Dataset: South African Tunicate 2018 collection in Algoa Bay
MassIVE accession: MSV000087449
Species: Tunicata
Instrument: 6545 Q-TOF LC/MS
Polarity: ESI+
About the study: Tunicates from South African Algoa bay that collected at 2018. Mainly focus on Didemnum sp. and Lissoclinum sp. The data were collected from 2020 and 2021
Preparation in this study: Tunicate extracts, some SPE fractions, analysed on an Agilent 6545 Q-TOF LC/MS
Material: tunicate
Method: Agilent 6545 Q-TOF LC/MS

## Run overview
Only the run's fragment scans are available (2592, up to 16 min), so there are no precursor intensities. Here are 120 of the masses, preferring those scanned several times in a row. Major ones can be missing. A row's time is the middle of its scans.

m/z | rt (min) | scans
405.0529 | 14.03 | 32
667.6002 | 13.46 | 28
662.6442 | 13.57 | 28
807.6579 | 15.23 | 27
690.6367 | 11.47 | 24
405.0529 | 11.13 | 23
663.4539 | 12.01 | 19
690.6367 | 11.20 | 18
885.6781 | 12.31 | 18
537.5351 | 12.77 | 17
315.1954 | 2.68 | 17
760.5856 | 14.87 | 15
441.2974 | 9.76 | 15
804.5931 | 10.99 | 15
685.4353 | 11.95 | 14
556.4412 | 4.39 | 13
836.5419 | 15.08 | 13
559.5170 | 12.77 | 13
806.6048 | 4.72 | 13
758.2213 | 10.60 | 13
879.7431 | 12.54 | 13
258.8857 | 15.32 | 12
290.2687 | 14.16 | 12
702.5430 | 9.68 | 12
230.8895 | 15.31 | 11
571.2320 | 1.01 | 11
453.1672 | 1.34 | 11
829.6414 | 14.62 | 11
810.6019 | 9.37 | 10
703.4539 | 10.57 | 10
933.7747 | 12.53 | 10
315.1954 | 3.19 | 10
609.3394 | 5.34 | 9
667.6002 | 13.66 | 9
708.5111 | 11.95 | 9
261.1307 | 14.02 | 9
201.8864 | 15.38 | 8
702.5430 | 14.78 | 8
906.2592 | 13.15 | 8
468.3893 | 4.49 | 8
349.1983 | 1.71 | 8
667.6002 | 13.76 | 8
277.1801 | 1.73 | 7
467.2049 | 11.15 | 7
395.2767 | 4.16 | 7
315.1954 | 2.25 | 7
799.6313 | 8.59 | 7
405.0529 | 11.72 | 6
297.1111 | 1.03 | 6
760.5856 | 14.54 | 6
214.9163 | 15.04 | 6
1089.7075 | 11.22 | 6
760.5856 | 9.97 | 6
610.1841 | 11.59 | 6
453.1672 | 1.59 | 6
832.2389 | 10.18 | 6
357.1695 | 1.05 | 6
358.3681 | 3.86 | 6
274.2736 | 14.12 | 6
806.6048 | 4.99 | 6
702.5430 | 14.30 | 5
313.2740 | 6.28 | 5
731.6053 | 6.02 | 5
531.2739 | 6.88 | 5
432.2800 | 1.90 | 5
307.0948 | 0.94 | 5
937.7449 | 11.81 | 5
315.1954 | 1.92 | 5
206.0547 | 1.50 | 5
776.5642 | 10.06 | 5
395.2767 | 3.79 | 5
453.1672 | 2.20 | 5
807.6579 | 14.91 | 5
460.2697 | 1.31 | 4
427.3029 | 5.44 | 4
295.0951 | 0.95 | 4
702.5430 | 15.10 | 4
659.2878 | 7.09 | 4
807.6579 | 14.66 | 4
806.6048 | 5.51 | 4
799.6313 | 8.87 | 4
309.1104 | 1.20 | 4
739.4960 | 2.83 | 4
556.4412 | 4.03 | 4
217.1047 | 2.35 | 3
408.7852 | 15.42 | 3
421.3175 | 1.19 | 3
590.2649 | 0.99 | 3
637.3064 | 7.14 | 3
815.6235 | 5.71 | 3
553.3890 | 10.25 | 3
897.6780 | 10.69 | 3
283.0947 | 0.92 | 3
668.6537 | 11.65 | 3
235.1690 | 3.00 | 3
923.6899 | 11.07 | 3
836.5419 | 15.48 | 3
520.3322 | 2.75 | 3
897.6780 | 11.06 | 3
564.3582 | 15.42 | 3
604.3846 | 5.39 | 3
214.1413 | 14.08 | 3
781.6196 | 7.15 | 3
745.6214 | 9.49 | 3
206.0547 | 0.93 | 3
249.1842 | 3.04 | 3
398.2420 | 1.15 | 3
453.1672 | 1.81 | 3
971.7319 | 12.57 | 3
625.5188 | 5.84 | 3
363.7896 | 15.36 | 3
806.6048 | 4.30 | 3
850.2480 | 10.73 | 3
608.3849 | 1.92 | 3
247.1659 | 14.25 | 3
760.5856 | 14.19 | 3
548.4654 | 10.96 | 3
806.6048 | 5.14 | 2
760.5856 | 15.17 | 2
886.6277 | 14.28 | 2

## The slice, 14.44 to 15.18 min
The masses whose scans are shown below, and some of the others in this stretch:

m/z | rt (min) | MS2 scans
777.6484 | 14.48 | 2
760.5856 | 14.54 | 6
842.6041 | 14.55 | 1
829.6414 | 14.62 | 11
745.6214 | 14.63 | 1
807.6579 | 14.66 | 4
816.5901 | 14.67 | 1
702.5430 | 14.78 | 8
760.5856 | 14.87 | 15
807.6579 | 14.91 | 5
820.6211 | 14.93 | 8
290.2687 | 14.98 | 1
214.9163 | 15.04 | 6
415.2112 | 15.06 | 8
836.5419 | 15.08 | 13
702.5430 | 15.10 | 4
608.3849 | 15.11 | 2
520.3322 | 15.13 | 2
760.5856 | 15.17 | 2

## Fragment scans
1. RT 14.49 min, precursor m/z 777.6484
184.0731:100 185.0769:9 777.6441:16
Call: Likely the lipid PC O-35:1 (C43H86NO7P, [M+NH4]+).
Peaks:
  184.0731 = C5H15NO4P+
  777.6441 = C43H90N2O7P+ (precursor)

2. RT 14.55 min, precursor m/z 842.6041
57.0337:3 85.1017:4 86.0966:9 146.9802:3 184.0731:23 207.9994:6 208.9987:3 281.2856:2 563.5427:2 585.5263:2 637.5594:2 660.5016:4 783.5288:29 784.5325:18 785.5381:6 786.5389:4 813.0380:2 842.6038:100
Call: C48H86NNaO7P+; most likely C48H86NO7P as [M+Na]+. No structure assigned.
Peaks:
  57.0337 = C3H5O+
  85.1017 = C6H13+
  86.0966 = C5H12N+
  208.9987 = C9H6O4P+
  585.5263 = C39H69O3+
  783.5288 = C45H77NaO7P+ loss of C3H9N
  842.6038 = C48H86NNaO7P+ (precursor)

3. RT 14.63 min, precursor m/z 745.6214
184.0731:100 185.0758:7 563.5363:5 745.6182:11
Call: [M+H]+ of SM 37:1;O2, C42H85N2O6P (rule-based lipid annotation). Only the total of carbons and double bonds is known.
Peaks:
  184.0731 = C5H15NO4P+
  563.5363 = C37H71O3+
  745.6182 = C42H86N2O6P+ (precursor)

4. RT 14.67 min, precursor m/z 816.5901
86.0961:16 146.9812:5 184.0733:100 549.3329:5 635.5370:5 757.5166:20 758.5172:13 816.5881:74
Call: Best ion formula, uncertain: C46H84NNaO7P+. Likely class: Glycerophospholipids.
Peaks:
  86.0961 = C5H12N+
  146.9812 = C2H5NaO4P+
  757.5166 = C43H75NaO7P+ loss of C3H9N
  816.5881 = C46H84NNaO7P+ (precursor)

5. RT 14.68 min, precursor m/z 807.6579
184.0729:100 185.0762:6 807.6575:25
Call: Ion formula C44H92N2O8P+; adduct and structure open. Likely class: Glycerophospholipids.
Peaks:
  184.0729 = C5H15NO4P+
  807.6575 = C44H92N2O8P+ (precursor)

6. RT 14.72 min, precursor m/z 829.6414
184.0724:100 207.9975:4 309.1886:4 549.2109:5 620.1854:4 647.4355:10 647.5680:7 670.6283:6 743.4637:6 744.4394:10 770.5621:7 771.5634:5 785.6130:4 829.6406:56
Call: Ion formula C44H91N2NaO8P+; adduct and structure open. Another ion of the same compound would help confirm this.
Peaks:
  207.9975 = C3H8NNaO6P+
  647.4355 = C31H65N2NaO8P+
  670.6283 = C41H85NO3P+
  770.5621 = C41H82NNaO8P+ loss of C3H9N
  771.5634 = C40H81N2NaO8P+ loss of C4H10
  829.6406 = C44H91N2NaO8P+ (precursor)

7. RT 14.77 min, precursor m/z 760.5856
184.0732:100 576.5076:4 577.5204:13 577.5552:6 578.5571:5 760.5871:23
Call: Lipid: PC 34:1 (C42H82NO8P, [M+H]+).
Peaks:
  184.0732 = C5H15NO4P+
  577.5204 = C37H69O4+
  577.5552 = C38H73O3+
  760.5871 = C42H83NO8P+ (precursor)

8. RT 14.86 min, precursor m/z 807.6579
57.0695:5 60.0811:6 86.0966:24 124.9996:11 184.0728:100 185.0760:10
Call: Ion formula C44H92N2O8P+; adduct and structure open.
Peaks:
  57.0695 = C4H9+
  60.0811 = C3H10N+
  86.0966 = C5H12N+
  124.9996 = C2H6O4P+
  184.0728 = C5H15NO4P+

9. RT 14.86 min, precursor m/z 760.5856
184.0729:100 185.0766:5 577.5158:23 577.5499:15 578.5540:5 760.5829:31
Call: phosphatidylcholine; PC 34:1; C42H82NO8P; [M+H]+. Sum composition; the individual chains are not resolved.
Peaks:
  184.0729 = C5H15NO4P+
  577.5158 = C37H69O4+
  760.5829 = C42H83NO8P+ (precursor)

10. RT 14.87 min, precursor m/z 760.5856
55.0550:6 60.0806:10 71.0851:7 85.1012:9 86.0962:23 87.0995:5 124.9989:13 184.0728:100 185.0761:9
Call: Fragments are those of a phosphatidylcholine. Mass fits PC 34:1, C42H82NO8P, as [M+H]+.
Peaks:
  55.0550 = C4H7+
  60.0806 = C3H10N+
  71.0851 = C5H11+
  85.1012 = C6H13+
  86.0962 = C5H12N+
  124.9989 = C2H6O4P+
  184.0728 = C5H15NO4P+

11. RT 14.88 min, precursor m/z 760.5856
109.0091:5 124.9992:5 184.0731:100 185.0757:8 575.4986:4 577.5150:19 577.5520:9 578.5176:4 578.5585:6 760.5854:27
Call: phosphatidylcholine; PC 34:1; C42H82NO8P; [M+H]+.
Peaks:
  124.9992 = C2H6O4P+
  184.0731 = C5H15NO4P+
  577.5520 = C38H73O3+
  760.5854 = C42H83NO8P+ (precursor)

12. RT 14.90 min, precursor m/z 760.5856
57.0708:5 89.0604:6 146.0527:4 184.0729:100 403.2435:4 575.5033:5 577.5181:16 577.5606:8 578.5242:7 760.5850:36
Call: PC 34:1, C42H82NO8P, [M+H]+; phosphatidylcholine by its class-specific fragments.
Peaks:
  57.0708 = C4H9+
  184.0729 = C5H15NO4P+
  575.5033 = C37H67O4+
  577.5181 = C37H69O4+
  760.5850 = C42H83NO8P+ (precursor)

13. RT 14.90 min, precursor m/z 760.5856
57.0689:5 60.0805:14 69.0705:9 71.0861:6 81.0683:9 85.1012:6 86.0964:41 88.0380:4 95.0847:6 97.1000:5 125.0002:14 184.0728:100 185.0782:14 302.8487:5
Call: [M+H]+ of PC 34:1, C42H82NO8P (rule-based lipid annotation). Sum composition; the individual chains are not resolved.
Peaks:
  57.0689 = C4H9+
  60.0805 = C3H10N+
  69.0705 = C5H9+
  71.0861 = C5H11+
  85.1012 = C6H13+
  86.0964 = C5H12N+
  95.0847 = C7H11+
  125.0002 = C2H6O4P+
  184.0728 = C5H15NO4P+

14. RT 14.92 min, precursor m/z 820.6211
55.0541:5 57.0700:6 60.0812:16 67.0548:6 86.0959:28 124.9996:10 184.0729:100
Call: [M+H]+ of PC O-40:6, C48H86NO7P (rule-based lipid annotation). Only the total of carbons and double bonds is known.
Peaks:
  55.0541 = C4H7+
  57.0700 = C4H9+
  60.0812 = C3H10N+
  67.0548 = C5H7+
  86.0959 = C5H12N+
  124.9996 = C2H6O4P+
  184.0729 = C5H15NO4P+

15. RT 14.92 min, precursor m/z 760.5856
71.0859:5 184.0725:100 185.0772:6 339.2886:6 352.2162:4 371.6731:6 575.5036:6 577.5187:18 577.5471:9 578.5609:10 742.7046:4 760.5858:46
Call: [M+H]+ of PC 34:1, C42H82NO8P (rule-based lipid annotation).
Peaks:
  71.0859 = C5H11+
  184.0725 = C5H15NO4P+
  339.2886 = C21H39O3+
  575.5036 = C37H67O4+
  577.5187 = C37H69O4+
  760.5858 = C42H83NO8P+ (precursor)

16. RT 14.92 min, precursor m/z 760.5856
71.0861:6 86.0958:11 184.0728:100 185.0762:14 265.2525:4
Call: PC 34:1, C42H82NO8P, [M+H]+; phosphatidylcholine by its class-specific fragments. Only the total of carbons and double bonds is known.
Peaks:
  71.0861 = C5H11+
  86.0958 = C5H12N+
  184.0728 = C5H15NO4P+
  265.2525 = C18H33O+

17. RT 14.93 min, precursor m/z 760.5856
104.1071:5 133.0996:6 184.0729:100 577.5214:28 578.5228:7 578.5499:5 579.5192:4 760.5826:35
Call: Level 3: PC 34:1 | C42H82NO8P | [M+H]+. Sum composition; the individual chains are not resolved.
Peaks:
  104.1071 = C5H14NO+
  184.0729 = C5H15NO4P+
  578.5499 = C37H72NO3+
  760.5826 = C42H83NO8P+ (precursor)

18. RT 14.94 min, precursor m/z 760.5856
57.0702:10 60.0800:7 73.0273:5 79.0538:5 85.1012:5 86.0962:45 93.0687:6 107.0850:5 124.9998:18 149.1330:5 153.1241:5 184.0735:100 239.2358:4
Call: Level 3: PC 34:1 | C42H82NO8P | [M+H]+. Sum composition; the individual chains are not resolved.
Peaks:
  57.0702 = C4H9+
  60.0800 = C3H10N+
  79.0538 = C6H7+
  85.1012 = C6H13+
  86.0962 = C5H12N+
  107.0850 = C8H11+
  124.9998 = C2H6O4P+
  149.1330 = C11H17+
  184.0735 = C5H15NO4P+
  239.2358 = C16H31O+

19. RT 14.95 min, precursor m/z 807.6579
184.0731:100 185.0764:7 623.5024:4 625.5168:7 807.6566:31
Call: Ion formula C44H92N2O8P+; adduct and structure open. Likely class: Glycerophospholipids.
Peaks:
  184.0731 = C5H15NO4P+
  623.5024 = C34H72O7P+
  625.5168 = C34H74O7P+
  807.6566 = C44H92N2O8P+ (precursor)

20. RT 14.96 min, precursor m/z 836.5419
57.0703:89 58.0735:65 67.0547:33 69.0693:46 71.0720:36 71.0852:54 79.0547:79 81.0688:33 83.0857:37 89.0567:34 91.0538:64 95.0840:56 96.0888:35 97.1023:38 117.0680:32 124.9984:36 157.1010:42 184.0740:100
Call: Best ion formula, uncertain: C46H79NO10P+.
Peaks:
  57.0703 = C4H9+
  67.0547 = C5H7+
  69.0693 = C5H9+
  71.0852 = C5H11+
  79.0547 = C6H7+
  81.0688 = C6H9+
  83.0857 = C6H11+
  91.0538 = C7H7+
  157.1010 = C12H13+
  184.0740 = C5H15NO4P+

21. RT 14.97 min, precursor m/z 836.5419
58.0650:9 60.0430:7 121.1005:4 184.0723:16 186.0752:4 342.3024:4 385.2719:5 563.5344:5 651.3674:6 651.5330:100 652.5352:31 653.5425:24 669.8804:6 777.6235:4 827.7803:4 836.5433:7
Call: phosphatidylserine; PS 40:6; C46H78NO10P; [M+H]+.
Peaks:
  58.0650 = C3H8N+
  121.1005 = C9H13+
  651.3674 = C35H56O9P+
  836.5433 = C46H79NO10P+ (precursor)

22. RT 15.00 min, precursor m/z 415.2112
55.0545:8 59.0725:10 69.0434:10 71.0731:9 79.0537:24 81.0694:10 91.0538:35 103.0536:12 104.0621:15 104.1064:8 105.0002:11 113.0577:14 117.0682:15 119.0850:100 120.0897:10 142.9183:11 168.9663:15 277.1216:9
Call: Ion formula C24H31O6+; adduct and structure open.
Peaks:
  55.0545 = C4H7+
  79.0537 = C6H7+
  81.0694 = C6H9+
  91.0538 = C7H7+
  103.0536 = C8H7+
  104.0621 = C8H8+•
  119.0850 = C9H11+

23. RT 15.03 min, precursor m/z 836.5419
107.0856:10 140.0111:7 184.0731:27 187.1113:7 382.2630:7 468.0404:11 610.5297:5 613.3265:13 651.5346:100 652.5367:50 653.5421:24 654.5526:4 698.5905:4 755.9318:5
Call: Level 3: PS 40:6 | C46H78NO10P | [M+H]+. Only the total of carbons and double bonds is known.
Peaks:
  107.0856 = C8H11+
  140.0111 = C2H7NO4P+
  187.1113 = C13H15O+
  610.5297 = C37H73NO3P+

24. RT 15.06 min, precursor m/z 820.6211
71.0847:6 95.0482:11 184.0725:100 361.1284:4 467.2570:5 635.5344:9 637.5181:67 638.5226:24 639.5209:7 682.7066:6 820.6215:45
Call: [M+H]+ of PC O-40:6, C48H86NO7P (rule-based lipid annotation).
Peaks:
  71.0847 = C5H11+
  95.0482 = C6H7O+
  184.0725 = C5H15NO4P+
  467.2570 = C25H40O6P+
  635.5344 = C36H76O6P+
  820.6215 = C48H87NO7P+ (precursor)

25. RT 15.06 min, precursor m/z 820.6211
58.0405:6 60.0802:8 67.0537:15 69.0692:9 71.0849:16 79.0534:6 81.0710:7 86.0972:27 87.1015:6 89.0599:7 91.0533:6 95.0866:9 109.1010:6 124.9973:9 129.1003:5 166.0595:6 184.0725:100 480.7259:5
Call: ether phosphatidylcholine; PC O-40:6; C48H86NO7P; [M+H]+. Sum composition; the individual chains are not resolved.
Peaks:
  60.0802 = C3H10N+
  67.0537 = C5H7+
  69.0692 = C5H9+
  71.0849 = C5H11+
  79.0534 = C6H7+
  86.0972 = C5H12N+
  91.0533 = C7H7+
  109.1010 = C8H13+
  184.0725 = C5H15NO4P+

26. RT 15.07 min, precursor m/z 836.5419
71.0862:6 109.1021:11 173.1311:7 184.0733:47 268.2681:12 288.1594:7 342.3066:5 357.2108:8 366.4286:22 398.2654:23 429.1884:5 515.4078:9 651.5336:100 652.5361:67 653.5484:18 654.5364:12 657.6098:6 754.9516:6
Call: Fragments are those of a phosphatidylserine. Mass fits PS 40:6, C46H78NO10P, as [M+H]+.
Peaks:
  71.0862 = C5H11+
  288.1594 = C17H22NO3+
  398.2654 = C18H41NO6P+
  515.4078 = C33H55O4+
  653.5484 = C43H73O4+

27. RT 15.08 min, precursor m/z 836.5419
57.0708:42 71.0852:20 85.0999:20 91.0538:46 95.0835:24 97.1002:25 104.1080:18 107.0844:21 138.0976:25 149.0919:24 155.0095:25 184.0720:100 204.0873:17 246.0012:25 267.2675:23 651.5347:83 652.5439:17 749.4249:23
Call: Level 3: PS 40:6 | C46H78NO10P | [M+H]+.
Peaks:
  57.0708 = C4H9+
  71.0852 = C5H11+
  91.0538 = C7H7+
  97.1002 = C7H13+
  155.0095 = C3H8O5P+
  204.0873 = C8H14NO5+
  246.0012 = C4H9NO9P+
  267.2675 = C18H35O+
  652.5439 = C39H75NO4P+

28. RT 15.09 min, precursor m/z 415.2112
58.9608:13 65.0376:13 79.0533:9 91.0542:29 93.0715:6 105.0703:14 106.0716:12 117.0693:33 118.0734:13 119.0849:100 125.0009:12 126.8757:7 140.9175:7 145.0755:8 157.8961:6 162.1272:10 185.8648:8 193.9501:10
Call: Ion formula C24H31O6+; adduct and structure open.
Possible structures (probability):
  0.07 Schizandrin, COc1cc2c(c(OC)c1OC)-c1c(cc(OC)c(OC)c1OC)CC(C)(O)C(C)C2 as [M+H-H2O]+
  0.04 CCc1ccc(C2OC3COC(c4ccc(CC)cc4)OC3C(C(O)CO)O2)cc1 as [M+H]+
  0.89 none of these
Peaks:
  65.0376 = C5H5+
  79.0533 = C6H7+
  91.0542 = C7H7+
  105.0703 = C8H9+
  117.0693 = C9H9+
  119.0849 = C9H11+

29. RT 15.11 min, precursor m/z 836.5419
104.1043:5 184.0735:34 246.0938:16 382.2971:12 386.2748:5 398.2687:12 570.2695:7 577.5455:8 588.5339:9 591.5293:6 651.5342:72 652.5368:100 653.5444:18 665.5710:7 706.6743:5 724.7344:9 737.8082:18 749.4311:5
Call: Lipid: PS 40:6 (C46H78NO10P, [M+H]+). Sum composition; the individual chains are not resolved.
Peaks:
  398.2687 = C25H36NO3+
  588.5339 = C38H70NO3+

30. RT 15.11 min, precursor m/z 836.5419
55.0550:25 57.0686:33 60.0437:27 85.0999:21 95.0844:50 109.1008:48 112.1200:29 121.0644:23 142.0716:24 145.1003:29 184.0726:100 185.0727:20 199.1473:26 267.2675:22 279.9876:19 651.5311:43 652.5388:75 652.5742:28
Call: phosphatidylserine; PS 40:6; C46H78NO10P; [M+H]+. Sum composition; the individual chains are not resolved.
Peaks:
  55.0550 = C4H7+
  60.0437 = C2H6NO+
  109.1008 = C8H13+
  121.0644 = C8H9O+
  145.1003 = C11H13+
  199.1473 = C15H19+
  267.2675 = C18H35O+

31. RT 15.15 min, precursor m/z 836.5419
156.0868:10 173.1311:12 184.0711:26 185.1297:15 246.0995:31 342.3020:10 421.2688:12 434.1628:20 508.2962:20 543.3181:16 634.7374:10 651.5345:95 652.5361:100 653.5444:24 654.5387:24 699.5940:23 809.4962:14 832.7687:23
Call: Fragments are those of a phosphatidylserine. Mass fits PS 40:6, C46H78NO10P, as [M+H]+.
Peaks:
  421.2688 = C21H42O6P+
  434.1628 = C26H27O4P+•
  508.2962 = C28H45O6P+•
  699.5940 = C45H79O5+

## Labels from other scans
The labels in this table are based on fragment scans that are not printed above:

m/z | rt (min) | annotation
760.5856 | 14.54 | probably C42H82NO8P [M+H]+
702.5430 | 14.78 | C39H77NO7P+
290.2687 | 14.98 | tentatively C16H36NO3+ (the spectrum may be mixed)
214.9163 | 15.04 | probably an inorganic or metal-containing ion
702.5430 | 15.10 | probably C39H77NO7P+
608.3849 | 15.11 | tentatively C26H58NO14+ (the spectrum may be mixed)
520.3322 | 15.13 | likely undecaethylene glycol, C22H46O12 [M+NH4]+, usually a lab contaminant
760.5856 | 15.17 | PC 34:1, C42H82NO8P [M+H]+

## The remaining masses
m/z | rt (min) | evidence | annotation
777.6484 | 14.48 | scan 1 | likely PC O-35:1, C43H86NO7P [M+NH4]+
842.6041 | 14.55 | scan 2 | probably C48H86NO7P [M+Na]+
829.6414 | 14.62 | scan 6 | probably C44H91N2NaO8P+
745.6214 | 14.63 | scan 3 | SM 37:1;O2, C42H85N2O6P [M+H]+
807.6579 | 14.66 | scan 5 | C44H92N2O8P+
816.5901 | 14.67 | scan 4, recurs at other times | tentatively C46H84NNaO7P+ (perhaps background, or a peak's tail)
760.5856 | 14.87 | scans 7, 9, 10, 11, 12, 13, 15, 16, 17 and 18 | PC 34:1, C42H82NO8P [M+H]+
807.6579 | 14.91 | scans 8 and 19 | C44H92N2O8P+
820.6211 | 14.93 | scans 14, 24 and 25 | PC O-40:6, C48H86NO7P [M+H]+
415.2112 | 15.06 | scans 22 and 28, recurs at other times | C24H31O6+ (perhaps background, or a peak's tail)
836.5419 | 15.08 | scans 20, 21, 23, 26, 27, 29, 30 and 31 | PS 40:6, C46H78NO10P [M+H]+